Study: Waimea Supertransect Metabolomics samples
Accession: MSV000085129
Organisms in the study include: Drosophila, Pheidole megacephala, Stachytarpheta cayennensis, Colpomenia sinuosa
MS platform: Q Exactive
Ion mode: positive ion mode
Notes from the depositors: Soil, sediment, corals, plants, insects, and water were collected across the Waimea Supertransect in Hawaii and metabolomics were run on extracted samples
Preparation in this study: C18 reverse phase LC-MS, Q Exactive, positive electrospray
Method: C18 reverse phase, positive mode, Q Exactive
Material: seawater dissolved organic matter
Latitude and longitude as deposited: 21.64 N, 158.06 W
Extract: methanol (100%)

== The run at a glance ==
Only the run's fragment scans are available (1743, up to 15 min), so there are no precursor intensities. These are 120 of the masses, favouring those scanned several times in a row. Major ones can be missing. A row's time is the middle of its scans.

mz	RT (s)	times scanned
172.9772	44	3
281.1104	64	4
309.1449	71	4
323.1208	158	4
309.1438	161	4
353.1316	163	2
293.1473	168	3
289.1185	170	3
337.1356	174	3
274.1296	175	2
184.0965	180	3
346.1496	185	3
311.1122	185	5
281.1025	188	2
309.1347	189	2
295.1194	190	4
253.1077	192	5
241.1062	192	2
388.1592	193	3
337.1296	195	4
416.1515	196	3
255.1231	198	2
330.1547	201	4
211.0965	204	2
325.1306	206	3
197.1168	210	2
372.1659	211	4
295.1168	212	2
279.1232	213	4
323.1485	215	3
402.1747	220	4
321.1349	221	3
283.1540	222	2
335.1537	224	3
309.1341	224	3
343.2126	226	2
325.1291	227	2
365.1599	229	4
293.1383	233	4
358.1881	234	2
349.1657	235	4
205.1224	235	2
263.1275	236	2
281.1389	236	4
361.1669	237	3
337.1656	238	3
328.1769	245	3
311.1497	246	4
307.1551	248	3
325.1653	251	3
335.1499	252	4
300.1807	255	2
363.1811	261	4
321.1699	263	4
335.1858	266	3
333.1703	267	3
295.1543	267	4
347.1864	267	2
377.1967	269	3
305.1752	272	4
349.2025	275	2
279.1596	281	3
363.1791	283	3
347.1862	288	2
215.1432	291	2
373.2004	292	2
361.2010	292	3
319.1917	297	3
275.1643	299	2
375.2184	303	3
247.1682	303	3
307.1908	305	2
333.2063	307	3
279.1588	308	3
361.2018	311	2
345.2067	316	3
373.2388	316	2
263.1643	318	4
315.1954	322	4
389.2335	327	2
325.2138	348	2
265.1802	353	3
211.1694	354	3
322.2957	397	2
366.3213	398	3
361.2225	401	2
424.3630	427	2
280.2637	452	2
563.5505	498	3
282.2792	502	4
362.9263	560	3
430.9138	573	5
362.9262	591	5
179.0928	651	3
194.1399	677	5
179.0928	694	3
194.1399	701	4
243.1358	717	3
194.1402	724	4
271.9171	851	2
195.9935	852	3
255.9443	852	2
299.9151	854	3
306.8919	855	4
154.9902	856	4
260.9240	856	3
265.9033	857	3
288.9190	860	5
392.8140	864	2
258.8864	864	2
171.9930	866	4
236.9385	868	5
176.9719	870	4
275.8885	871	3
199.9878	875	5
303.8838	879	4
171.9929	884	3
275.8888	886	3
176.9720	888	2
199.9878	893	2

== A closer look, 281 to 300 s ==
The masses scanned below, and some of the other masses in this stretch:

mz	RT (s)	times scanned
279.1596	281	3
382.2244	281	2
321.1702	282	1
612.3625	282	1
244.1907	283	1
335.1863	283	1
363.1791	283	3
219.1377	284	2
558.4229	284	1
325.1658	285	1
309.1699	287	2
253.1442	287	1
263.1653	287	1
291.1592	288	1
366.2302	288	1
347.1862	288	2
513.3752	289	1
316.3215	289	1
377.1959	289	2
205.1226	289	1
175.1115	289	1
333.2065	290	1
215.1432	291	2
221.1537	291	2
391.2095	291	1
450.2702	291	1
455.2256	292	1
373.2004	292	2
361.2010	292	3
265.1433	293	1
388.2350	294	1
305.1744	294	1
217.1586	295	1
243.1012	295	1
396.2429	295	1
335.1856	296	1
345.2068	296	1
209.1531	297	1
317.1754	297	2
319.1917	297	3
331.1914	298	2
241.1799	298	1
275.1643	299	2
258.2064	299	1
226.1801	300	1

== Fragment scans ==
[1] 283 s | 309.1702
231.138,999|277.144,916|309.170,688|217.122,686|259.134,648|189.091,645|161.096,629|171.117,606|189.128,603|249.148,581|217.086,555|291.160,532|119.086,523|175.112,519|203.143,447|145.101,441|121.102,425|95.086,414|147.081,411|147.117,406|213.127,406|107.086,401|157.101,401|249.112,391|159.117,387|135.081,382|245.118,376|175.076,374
Composition C17H25O5+; not identified further. (p = 1.00).
Assigned peaks:
95.086 C7H11+
107.086 C8H11+
119.086 C9H11+
121.102 C9H13+
135.081 C9H11O+
145.101 C11H13+
147.081 C10H11O+
147.117 C11H15+
157.101 C12H13+
159.117 C12H15+
161.096 C11H13O+
171.117 C13H15+
175.076 C11H11O2+
175.112 C12H15O+
189.091 C12H13O2+
189.128 C13H17O+
203.143 C14H19O+
213.127 C15H17O+
217.122 C14H17O2+ (loss of C3H8O3)
231.138 C15H19O2+ (loss of C2H6O3)
245.118 C15H17O3+
249.112 C14H17O4+ (loss of C3H8O)
249.148 C15H21O3+ (loss of C2H4O2)
259.134 C16H19O3+
277.144 C16H21O4+ (loss of CH4O)
291.160 C17H23O4+ (loss of H2O)
309.170 precursor

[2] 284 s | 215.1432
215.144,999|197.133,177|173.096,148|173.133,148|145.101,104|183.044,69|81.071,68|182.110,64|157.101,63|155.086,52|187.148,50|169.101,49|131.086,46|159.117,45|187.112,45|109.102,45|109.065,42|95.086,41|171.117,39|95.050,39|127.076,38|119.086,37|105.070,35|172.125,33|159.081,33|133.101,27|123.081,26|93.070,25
Composition C15H19O+; not identified further. (p = 1.00). Likely class: Prenol lipids.
Assigned peaks:
81.071 C6H9+
93.070 C7H9+
95.050 C6H7O+
95.086 C7H11+
105.070 C8H9+
109.065 C7H9O+
109.102 C8H13+
119.086 C9H11+ (loss of C6H8O)
123.081 C8H11O+ (loss of C7H8)
131.086 C10H11+ (loss of C5H8O)
133.101 C10H13+ (loss of C5H6O)
145.101 C11H13+ (loss of C4H6O)
155.086 C12H11+ (loss of C3H8O)
157.101 C12H13+ (loss of C3H6O)
159.081 C11H11O+ (loss of C4H8)
159.117 C12H15+ (loss of C3H4O)
169.101 C13H13+ (loss of C2H6O)
171.117 C13H15+ (loss of C2H4O)
172.125 C13H16+•
173.096 C12H13O+ (loss of C3H6)
173.133 C13H17+ (loss of C2H2O)
182.110 C14H14+•
187.112 C13H15O+ (loss of C2H4)
187.148 C14H19+ (loss of CO)
197.133 C15H17+ (loss of H2O)
215.144 precursor

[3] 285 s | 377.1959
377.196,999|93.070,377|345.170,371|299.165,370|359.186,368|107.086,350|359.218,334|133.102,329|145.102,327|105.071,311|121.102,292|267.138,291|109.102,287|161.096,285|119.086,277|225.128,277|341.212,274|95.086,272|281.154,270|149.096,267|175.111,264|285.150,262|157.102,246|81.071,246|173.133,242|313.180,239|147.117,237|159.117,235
C21H29O6+; most likely C21H28O6 as [M+H]+. No structure assigned. (p = 0.82). Likely class: Prenol lipids.
Assigned peaks:
81.071 C6H9+
93.070 C7H9+
95.086 C7H11+
105.071 C8H9+
107.086 C8H11+
109.102 C8H13+
119.086 C9H11+
121.102 C9H13+
133.102 C10H13+
145.102 C11H13+
147.117 C11H15+
149.096 C10H13O+
157.102 C12H13+
159.117 C12H15+
161.096 C11H13O+
173.133 C13H17+
175.111 C12H15O+
225.128 C16H17O+
267.138 C18H19O2+
281.154 C19H21O2+
285.150 C18H21O3+ (loss of C3H8O3)
299.165 C19H23O3+ (loss of C2H6O3)
313.180 C20H25O3+ (loss of CH2O2 + H2O)
345.170 C20H25O5+ (loss of CH4O)
359.186 C21H27O5+ (loss of H2O)
377.196 precursor

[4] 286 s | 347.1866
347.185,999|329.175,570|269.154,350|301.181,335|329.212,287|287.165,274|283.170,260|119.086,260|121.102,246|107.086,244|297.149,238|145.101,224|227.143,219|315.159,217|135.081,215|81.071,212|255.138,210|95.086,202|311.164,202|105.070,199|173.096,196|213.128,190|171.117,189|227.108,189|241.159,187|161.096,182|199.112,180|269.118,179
Composition C20H27O5+; not identified further. (p = 0.99).
Assigned peaks:
81.071 C6H9+
95.086 C7H11+
105.070 C8H9+
107.086 C8H11+
119.086 C9H11+
121.102 C9H13+
135.081 C9H11O+
145.101 C11H13+
161.096 C11H13O+
171.117 C13H15+
173.096 C12H13O+
199.112 C14H15O+
213.128 C15H17O+
227.108 C15H15O2+
227.143 C16H19O+
241.159 C17H21O+
255.138 C17H19O2+ (loss of C3H8O3)
269.118 C17H17O3+
269.154 C18H21O2+ (loss of C2H6O3)
283.170 C19H23O2+ (loss of CH2O2 + H2O)
287.165 C18H23O3+ (loss of C2H4O2)
297.149 C19H21O3+
301.181 C19H25O3+ (loss of CH2O2)
311.164 C20H23O3+ (loss of 2 H2O)
315.159 C19H23O4+ (loss of CH4O)
329.175 C20H25O4+ (loss of H2O)
347.185 precursor

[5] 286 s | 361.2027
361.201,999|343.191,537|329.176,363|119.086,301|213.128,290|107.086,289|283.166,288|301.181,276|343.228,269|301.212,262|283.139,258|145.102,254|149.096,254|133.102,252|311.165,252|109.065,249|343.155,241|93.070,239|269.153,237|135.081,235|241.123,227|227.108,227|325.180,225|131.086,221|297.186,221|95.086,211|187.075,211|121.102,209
C21H29O5+; most likely C21H28O5 as [M+H]+. No structure assigned. (p = 0.72).
Assigned peaks:
93.070 C7H9+
95.086 C7H11+
107.086 C8H11+
109.065 C7H9O+
119.086 C9H11+
121.102 C9H13+
131.086 C10H11+
133.102 C10H13+
135.081 C9H11O+
145.102 C11H13+
149.096 C10H13O+
187.075 C12H11O2+
213.128 C15H17O+
227.108 C15H15O2+
241.123 C16H17O2+
269.153 C18H21O2+ (loss of C3H8O3)
297.186 C20H25O2+ (loss of CH2O2 + H2O)
301.181 C19H25O3+ (loss of C2H4O2)
311.165 C20H23O3+
325.180 C21H25O3+ (loss of 2 H2O)
329.176 C20H25O4+ (loss of CH4O)
343.191 C21H27O4+ (loss of H2O)
361.201 precursor

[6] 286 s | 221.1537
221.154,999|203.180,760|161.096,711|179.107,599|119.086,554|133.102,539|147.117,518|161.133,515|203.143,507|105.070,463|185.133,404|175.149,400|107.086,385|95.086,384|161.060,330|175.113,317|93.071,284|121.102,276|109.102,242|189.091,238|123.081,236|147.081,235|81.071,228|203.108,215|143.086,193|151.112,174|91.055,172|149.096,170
Composition C14H21O2+; not identified further. (p = 1.00).
Assigned peaks:
81.071 C6H9+
91.055 C7H7+
93.071 C7H9+
95.086 C7H11+
105.070 C8H9+
107.086 C8H11+
109.102 C8H13+
119.086 C9H11+
121.102 C9H13+
123.081 C8H11O+ (loss of C6H10O)
133.102 C10H13+ (loss of C4H8O2)
143.086 C11H11+
147.081 C10H11O+ (loss of C4H10O)
147.117 C11H15+ (loss of C3H6O2)
149.096 C10H13O+ (loss of C4H8O)
151.112 C10H15O+ (loss of C4H6O)
161.096 C11H13O+ (loss of C3H8O)
161.133 C12H17+ (loss of C2H4O2)
175.113 C12H15O+ (loss of C2H6O)
175.149 C13H19+ (loss of CH2O2)
179.107 C11H15O2+ (loss of C3H6)
185.133 C14H17+ (loss of 2 H2O)
203.143 C14H19O+ (loss of H2O)
221.154 precursor

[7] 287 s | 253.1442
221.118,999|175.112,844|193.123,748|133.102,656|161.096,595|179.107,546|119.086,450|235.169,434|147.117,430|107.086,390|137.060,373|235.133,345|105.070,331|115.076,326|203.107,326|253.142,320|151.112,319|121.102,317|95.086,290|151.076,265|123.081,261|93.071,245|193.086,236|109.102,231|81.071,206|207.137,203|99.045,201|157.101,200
Composition C14H21O4+; not identified further. (p = 1.00).
Assigned peaks:
81.071 C6H9+
93.071 C7H9+
95.086 C7H11+
99.045 C5H7O2+
105.070 C8H9+
107.086 C8H11+
109.102 C8H13+
115.076 C6H11O2+
119.086 C9H11+
121.102 C9H13+
123.081 C8H11O+
133.102 C10H13+
137.060 C8H9O2+
147.117 C11H15+
151.076 C9H11O2+
151.112 C10H15O+
157.101 C12H13+
161.096 C11H13O+ (loss of C3H8O3)
175.112 C12H15O+ (loss of C2H6O3)
179.107 C11H15O2+ (loss of C3H6O2)
193.086 C11H13O3+ (loss of C3H8O)
193.123 C12H17O2+ (loss of C2H4O2)
203.107 C13H15O2+
221.118 C13H17O3+ (loss of CH4O)
235.133 C14H19O3+ (loss of H2O)
253.142 precursor

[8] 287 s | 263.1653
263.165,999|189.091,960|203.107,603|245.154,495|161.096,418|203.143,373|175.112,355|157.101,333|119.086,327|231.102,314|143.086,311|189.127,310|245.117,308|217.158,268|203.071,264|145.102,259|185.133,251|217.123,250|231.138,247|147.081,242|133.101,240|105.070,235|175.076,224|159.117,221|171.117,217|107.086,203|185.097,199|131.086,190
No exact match. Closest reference: Damsin, C=C1C(=O)OC2C1CCC(C)C1CCC(=O)C12C ([M+H]+ 249.1485), shifted by +14.0157 (+CH2). That gives C16H22O3 ([M+H]+). Treat the relationship as a lead only.
Assigned peaks:
105.070 C8H9+
107.086 C8H11+
119.086 C9H11+
131.086 C10H11+
133.101 C10H13+
143.086 C11H11+
145.102 C11H13+
147.081 C10H11O+
157.101 C12H13+
159.117 C12H15+
161.096 C11H13O+
171.117 C13H15+ (loss of C3H8O3)
175.076 C11H11O2+ (loss of C5H12O)
175.112 C12H15O+ (loss of C4H8O2)
185.097 C13H13O+
185.133 C14H17+ (loss of C2H6O3)
189.091 C12H13O2+ (loss of C4H10O)
189.127 C13H17O+ (loss of C3H6O2)
203.107 C13H15O2+ (loss of C3H8O)
203.143 C14H19O+ (loss of C2H4O2)
217.158 C15H21O+ (loss of CH2O2)
231.138 C15H19O2+ (loss of CH4O)
245.154 C16H21O2+ (loss of H2O)
263.165 precursor

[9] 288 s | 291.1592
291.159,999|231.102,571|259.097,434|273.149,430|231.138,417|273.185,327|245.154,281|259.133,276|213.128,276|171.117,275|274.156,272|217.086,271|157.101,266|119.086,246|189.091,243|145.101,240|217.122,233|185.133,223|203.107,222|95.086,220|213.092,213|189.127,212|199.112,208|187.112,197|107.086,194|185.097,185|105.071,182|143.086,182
Composition C17H23O4+; not identified further. (p = 1.00).
Assigned peaks:
95.086 C7H11+
105.071 C8H9+
107.086 C8H11+
119.086 C9H11+
143.086 C11H11+
145.101 C11H13+
157.101 C12H13+
171.117 C13H15+
185.097 C13H13O+
185.133 C14H17+
187.112 C13H15O+
189.091 C12H13O2+
189.127 C13H17O+
199.112 C14H15O+ (loss of C3H8O3)
203.107 C13H15O2+ (loss of C4H8O2)
213.092 C14H13O2+
213.128 C15H17O+ (loss of C2H6O3)
217.086 C13H13O3+ (loss of C4H10O)
217.122 C14H17O2+ (loss of C3H6O2)
231.102 C14H15O3+ (loss of C3H8O)
231.138 C15H19O2+ (loss of C2H4O2)
245.154 C16H21O2+ (loss of CH2O2)
259.133 C16H19O3+ (loss of CH4O)
273.149 C17H21O3+ (loss of H2O)
274.156 C17H22O3+•
291.159 precursor

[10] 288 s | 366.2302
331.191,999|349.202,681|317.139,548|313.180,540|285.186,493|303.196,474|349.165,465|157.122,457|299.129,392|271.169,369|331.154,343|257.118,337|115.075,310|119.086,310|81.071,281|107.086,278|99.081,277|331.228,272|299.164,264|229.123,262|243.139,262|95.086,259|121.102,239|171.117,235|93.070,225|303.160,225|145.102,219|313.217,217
C20H32NO5+; most likely C20H28O5 as [M+NH4]+. No structure assigned. (p = 0.93).
Assigned peaks:
81.071 C6H9+
93.070 C7H9+
95.086 C7H11+
99.081 C6H11O+
107.086 C8H11+
115.075 C6H11O2+
119.086 C9H11+
121.102 C9H13+
145.102 C11H13+
157.122 C9H17O2+
171.117 C13H15+
271.169 C18H23O2+
285.186 C19H25O2+
299.164 C19H23O3+
303.160 C18H23O4+
303.196 C19H27O3+ (loss of CH5NO2)
313.180 C20H25O3+ (loss of 2 H2O + NH3)
331.191 C20H27O4+ (loss of H2O + NH3)
349.202 C20H29O5+ (loss of NH3)

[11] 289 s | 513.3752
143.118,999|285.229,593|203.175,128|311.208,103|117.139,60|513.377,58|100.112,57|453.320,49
Small ions: 117.139 C6H17N2+, 100.112 C6H14N+. No formula scored well. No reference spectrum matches.

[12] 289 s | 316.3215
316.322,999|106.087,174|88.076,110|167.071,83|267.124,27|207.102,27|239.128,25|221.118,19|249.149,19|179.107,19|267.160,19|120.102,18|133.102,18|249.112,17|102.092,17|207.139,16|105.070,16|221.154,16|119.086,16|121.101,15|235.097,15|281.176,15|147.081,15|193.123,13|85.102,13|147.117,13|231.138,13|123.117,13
Composition C19H42NO2+; not identified further. (p = 0.96).
Assigned peaks:
85.102 C6H13+
121.101 C9H13+
123.117 C9H15+
316.322 precursor

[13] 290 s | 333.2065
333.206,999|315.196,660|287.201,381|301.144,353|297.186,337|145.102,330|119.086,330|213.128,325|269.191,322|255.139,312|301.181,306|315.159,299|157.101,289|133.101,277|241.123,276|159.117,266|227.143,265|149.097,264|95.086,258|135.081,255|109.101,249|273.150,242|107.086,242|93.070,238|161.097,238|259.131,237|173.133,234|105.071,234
Composition C20H29O4+; not identified further. (p = 1.00).
Assigned peaks:
93.070 C7H9+
95.086 C7H11+
105.071 C8H9+
107.086 C8H11+
109.101 C8H13+
119.086 C9H11+
133.101 C10H13+
135.081 C9H11O+
145.102 C11H13+
149.097 C10H13O+
157.101 C12H13+
159.117 C12H15+
161.097 C11H13O+
173.133 C13H17+
213.128 C15H17O+
227.143 C16H19O+
255.139 C17H19O2+
269.191 C19H25O+ (loss of CH2O2 + H2O)
273.150 C17H21O3+ (loss of C3H8O)
287.201 C19H27O2+ (loss of CH2O2)
297.186 C20H25O2+ (loss of 2 H2O)
301.181 C19H25O3+ (loss of CH4O)
315.196 C20H27O3+ (loss of H2O)
333.206 precursor

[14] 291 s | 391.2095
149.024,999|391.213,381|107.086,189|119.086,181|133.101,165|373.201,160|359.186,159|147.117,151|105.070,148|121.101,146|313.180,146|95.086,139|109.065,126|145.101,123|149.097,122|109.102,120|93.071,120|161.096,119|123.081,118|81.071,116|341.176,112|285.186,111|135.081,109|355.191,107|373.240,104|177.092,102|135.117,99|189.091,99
C22H31O6+; most likely C22H30O6 as [M+H]+. No structure assigned. A better scan would help confirm this. (p = 0.77).
Assigned peaks:
81.071 C6H9+
93.071 C7H9+
95.086 C7H11+
105.070 C8H9+
107.086 C8H11+
109.065 C7H9O+
109.102 C8H13+
119.086 C9H11+
121.101 C9H13+
123.081 C8H11O+
133.101 C10H13+
135.081 C9H11O+
135.117 C10H15+
145.101 C11H13+
147.117 C11H15+
149.024 C8H5O3+
149.097 C10H13O+
161.096 C11H13O+
177.092 C11H13O2+
189.091 C12H13O2+
285.186 C19H25O2+
313.180 C20H25O3+ (loss of C2H6O3)
341.176 C21H25O4+
355.191 C22H27O4+ (loss of 2 H2O)
359.186 C21H27O5+ (loss of CH4O)
373.201 C22H29O5+ (loss of H2O)
391.213 precursor

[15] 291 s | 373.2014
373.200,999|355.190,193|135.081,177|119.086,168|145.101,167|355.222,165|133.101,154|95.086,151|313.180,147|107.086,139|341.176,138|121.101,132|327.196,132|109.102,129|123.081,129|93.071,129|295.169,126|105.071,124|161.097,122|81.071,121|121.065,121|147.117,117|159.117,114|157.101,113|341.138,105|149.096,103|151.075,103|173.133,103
Comes out with scan 14, and together they fit one molecule, C22H30O6, as [M+H]+ there and [M+H-H2O]+ here. So this ion is probably C22H29O5+.
Assigned peaks:
81.071 C6H9+
93.071 C7H9+
95.086 C7H11+
105.071 C8H9+
107.086 C8H11+
109.102 C8H13+
119.086 C9H11+
121.065 C8H9O+
121.101 C9H13+
123.081 C8H11O+
133.101 C10H13+
135.081 C9H11O+
145.101 C11H13+
147.117 C11H15+
149.096 C10H13O+
151.075 C9H11O2+
157.101 C12H13+
159.117 C12H15+
161.097 C11H13O+
173.133 C13H17+
295.169 C20H23O2+ (loss of C2H6O3)
313.180 C20H25O3+ (loss of C2H4O2)
327.196 C21H27O3+ (loss of CH2O2)
341.176 C21H25O4+ (loss of CH4O)
355.190 C22H27O4+ (loss of H2O)
373.200 precursor

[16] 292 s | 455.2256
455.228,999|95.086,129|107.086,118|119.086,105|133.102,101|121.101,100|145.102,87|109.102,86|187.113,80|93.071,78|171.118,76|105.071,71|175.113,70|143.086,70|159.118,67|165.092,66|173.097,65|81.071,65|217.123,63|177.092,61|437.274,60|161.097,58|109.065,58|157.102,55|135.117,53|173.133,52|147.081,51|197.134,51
Tentative composition C21H36NaO9+. Another ion of the same compound would help confirm this. (p = 0.89).
Assigned peaks:
81.071 C6H9+
93.071 C7H9+
95.086 C7H11+
105.071 C8H9+
107.086 C8H11+
109.065 C7H9O+
109.102 C8H13+
119.086 C9H11+
121.101 C9H13+
133.102 C10H13+
135.117 C10H15+
143.086 C11H11+
145.102 C11H13+
147.081 C10H11O+
157.102 C12H13+
159.118 C12H15+
161.097 C11H13O+
165.092 C10H13O2+
171.118 C13H15+
173.097 C12H13O+
173.133 C13H17+
175.113 C12H15O+
177.092 C11H13O2+
187.113 C13H15O+
197.134 C15H17+
217.123 C14H17O2+
455.228 precursor

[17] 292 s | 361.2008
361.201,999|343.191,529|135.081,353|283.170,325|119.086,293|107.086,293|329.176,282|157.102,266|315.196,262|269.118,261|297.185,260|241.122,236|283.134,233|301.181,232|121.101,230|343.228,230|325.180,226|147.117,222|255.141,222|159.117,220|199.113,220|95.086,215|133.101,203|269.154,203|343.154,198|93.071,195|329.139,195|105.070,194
Composition C21H29O5+; not identified further. (p = 1.00).
Assigned peaks:
93.071 C7H9+
95.086 C7H11+
105.070 C8H9+
107.086 C8H11+
119.086 C9H11+
121.101 C9H13+
133.101 C10H13+
135.081 C9H11O+
147.117 C11H15+
157.102 C12H13+
159.117 C12H15+
199.113 C14H15O+
241.122 C16H17O2+
255.141 C17H19O2+
269.154 C18H21O2+ (loss of C3H8O3)
283.134 C18H19O3+
283.170 C19H23O2+ (loss of C2H6O3)
297.185 C20H25O2+ (loss of CH2O2 + H2O)
301.181 C19H25O3+ (loss of C2H4O2)
315.196 C20H27O3+ (loss of CH2O2)
325.180 C21H25O3+ (loss of 2 H2O)
329.176 C20H25O4+ (loss of CH4O)
343.191 C21H27O4+ (loss of H2O)
361.201 precursor

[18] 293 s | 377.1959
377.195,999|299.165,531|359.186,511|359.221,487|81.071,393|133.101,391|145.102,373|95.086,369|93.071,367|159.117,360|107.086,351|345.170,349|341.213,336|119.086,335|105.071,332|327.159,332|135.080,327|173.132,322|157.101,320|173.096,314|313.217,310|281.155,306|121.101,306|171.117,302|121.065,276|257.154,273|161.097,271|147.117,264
C21H29O6+; most likely C21H28O6 as [M+H]+. No structure assigned. (p = 0.82).
Assigned peaks:
81.071 C6H9+
93.071 C7H9+
95.086 C7H11+
105.071 C8H9+
107.086 C8H11+
119.086 C9H11+
121.065 C8H9O+
121.101 C9H13+
133.101 C10H13+
135.080 C9H11O+
145.102 C11H13+
147.117 C11H15+
157.101 C12H13+
159.117 C12H15+
161.097 C11H13O+
171.117 C13H15+
173.096 C12H13O+
173.132 C13H17+
257.154 C17H21O2+
281.155 C19H21O2+
299.165 C19H23O3+ (loss of C2H6O3)
327.159 C20H23O4+
345.170 C20H25O5+ (loss of CH4O)
359.186 C21H27O5+ (loss of H2O)
377.195 precursor

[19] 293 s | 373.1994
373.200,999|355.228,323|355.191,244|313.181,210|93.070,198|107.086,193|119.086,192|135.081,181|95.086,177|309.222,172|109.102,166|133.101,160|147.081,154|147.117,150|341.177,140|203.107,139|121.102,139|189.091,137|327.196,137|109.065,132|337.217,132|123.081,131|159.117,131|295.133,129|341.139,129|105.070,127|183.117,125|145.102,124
Comes out with scan 14, and together they fit one molecule, C22H30O6, as [M+H]+ there and [M+H-H2O]+ here. The ion is then C22H29O5+.
Assigned peaks:
93.070 C7H9+
95.086 C7H11+
105.070 C8H9+
107.086 C8H11+
109.065 C7H9O+
109.102 C8H13+
119.086 C9H11+
121.102 C9H13+
123.081 C8H11O+
133.101 C10H13+
135.081 C9H11O+
145.102 C11H13+
147.081 C10H11O+
147.117 C11H15+
159.117 C12H15+
183.117 C14H15+
189.091 C12H13O2+
203.107 C13H15O2+
295.133 C19H19O3+
313.181 C20H25O3+ (loss of C2H4O2)
327.196 C21H27O3+ (loss of CH2O2)
341.177 C21H25O4+ (loss of CH4O)
355.191 C22H27O4+ (loss of H2O)
373.200 precursor

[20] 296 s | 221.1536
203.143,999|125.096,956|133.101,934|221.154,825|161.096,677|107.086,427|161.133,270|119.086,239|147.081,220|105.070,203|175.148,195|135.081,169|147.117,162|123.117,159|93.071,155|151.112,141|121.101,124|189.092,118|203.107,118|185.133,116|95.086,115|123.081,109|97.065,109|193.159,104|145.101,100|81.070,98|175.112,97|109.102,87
Composition C14H21O2+; not identified further. (p = 1.00).
Assigned peaks:
81.070 C6H9+
93.071 C7H9+
95.086 C7H11+
97.065 C6H9O+
105.070 C8H9+
107.086 C8H11+
109.102 C8H13+
119.086 C9H11+
121.101 C9H13+
123.081 C8H11O+ (loss of C6H10O)
123.117 C9H15+ (loss of C5H6O2)
125.096 C8H13O+ (loss of C6H8O)
133.101 C10H13+ (loss of C4H8O2)
135.081 C9H11O+ (loss of C5H10O)
145.101 C11H13+ (loss of C3H8O2)
147.081 C10H11O+ (loss of C4H10O)
147.117 C11H15+ (loss of C3H6O2)
151.112 C10H15O+ (loss of C4H6O)
161.096 C11H13O+ (loss of C3H8O)
161.133 C12H17+ (loss of C2H4O2)
175.112 C12H15O+ (loss of C2H6O)
175.148 C13H19+ (loss of CH2O2)
185.133 C14H17+ (loss of 2 H2O)
193.159 C13H21O+ (loss of CO)
203.143 C14H19O+ (loss of H2O)
221.154 precursor

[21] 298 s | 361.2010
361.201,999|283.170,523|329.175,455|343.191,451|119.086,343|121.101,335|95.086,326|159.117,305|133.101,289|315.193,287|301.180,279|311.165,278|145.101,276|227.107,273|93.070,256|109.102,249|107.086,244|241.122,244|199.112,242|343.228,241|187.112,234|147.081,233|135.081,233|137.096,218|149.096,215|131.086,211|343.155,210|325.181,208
Composition C21H29O5+; not identified further. (p = 1.00).
Assigned peaks:
93.070 C7H9+
95.086 C7H11+
107.086 C8H11+
109.102 C8H13+
119.086 C9H11+
121.101 C9H13+
131.086 C10H11+
133.101 C10H13+
135.081 C9H11O+
137.096 C9H13O+
145.101 C11H13+
147.081 C10H11O+
149.096 C10H13O+
159.117 C12H15+
187.112 C13H15O+
199.112 C14H15O+
227.107 C15H15O2+
241.122 C16H17O2+
283.170 C19H23O2+ (loss of C2H6O3)
301.180 C19H25O3+ (loss of C2H4O2)
311.165 C20H23O3+
325.181 C21H25O3+ (loss of 2 H2O)
329.175 C20H25O4+ (loss of CH4O)
343.191 C21H27O4+ (loss of H2O)
361.201 precursor

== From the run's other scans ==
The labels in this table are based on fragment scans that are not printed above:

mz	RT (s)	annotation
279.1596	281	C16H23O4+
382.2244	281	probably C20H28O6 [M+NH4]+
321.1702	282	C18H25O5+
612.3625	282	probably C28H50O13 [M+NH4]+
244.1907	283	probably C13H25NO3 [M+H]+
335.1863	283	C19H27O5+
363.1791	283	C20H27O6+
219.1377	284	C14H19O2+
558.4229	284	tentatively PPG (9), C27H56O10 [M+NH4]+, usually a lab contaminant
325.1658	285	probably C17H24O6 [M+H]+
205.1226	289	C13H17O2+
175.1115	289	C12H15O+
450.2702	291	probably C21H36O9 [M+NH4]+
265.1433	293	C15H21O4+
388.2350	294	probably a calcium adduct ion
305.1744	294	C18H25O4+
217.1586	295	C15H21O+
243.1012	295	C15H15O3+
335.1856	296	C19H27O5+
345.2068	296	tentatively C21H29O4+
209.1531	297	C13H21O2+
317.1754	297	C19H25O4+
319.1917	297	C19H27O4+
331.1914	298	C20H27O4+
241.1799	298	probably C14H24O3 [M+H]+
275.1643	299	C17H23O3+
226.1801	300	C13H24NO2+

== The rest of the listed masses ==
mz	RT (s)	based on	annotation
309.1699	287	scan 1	C17H25O5+
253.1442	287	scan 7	C14H21O4+
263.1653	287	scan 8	probably C16H22O3 [M+H]+
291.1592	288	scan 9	C17H23O4+
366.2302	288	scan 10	probably C20H28O5 [M+NH4]+
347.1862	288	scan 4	C20H27O5+
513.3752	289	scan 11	unassigned
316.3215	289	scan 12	C19H42NO2+
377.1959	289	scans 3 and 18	probably C21H28O6 [M+H]+
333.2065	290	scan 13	C20H29O4+
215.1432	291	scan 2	C15H19O+
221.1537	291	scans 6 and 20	C14H21O2+
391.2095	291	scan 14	probably C22H30O6 [M+H]+
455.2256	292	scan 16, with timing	probably [M+Na]+ of the molecule that gives 450.2702 (C21H36O9)
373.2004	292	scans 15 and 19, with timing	probably [M+H-H2O]+ of the molecule that gives 391.2095 (C22H30O6)
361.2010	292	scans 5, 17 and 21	probably C21H28O5 [M+H]+
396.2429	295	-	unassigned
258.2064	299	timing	probably [M+NH4]+ of the molecule that gives 241.1799 (C14H24O3)

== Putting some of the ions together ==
- At 291 s, 2 masses probably come from one molecule, C22H30O6: 391.2095 [M+H]+ and 373.2004 [M+H-H2O]+.
- At 291 s, 2 masses probably come from one molecule, C21H36O9: 450.2702 [M+NH4]+ and 455.2256 [M+Na]+.
- At 298 s, 2 masses probably come from one molecule, C14H24O3: 241.1799 [M+H]+ and 258.2064 [M+NH4]+.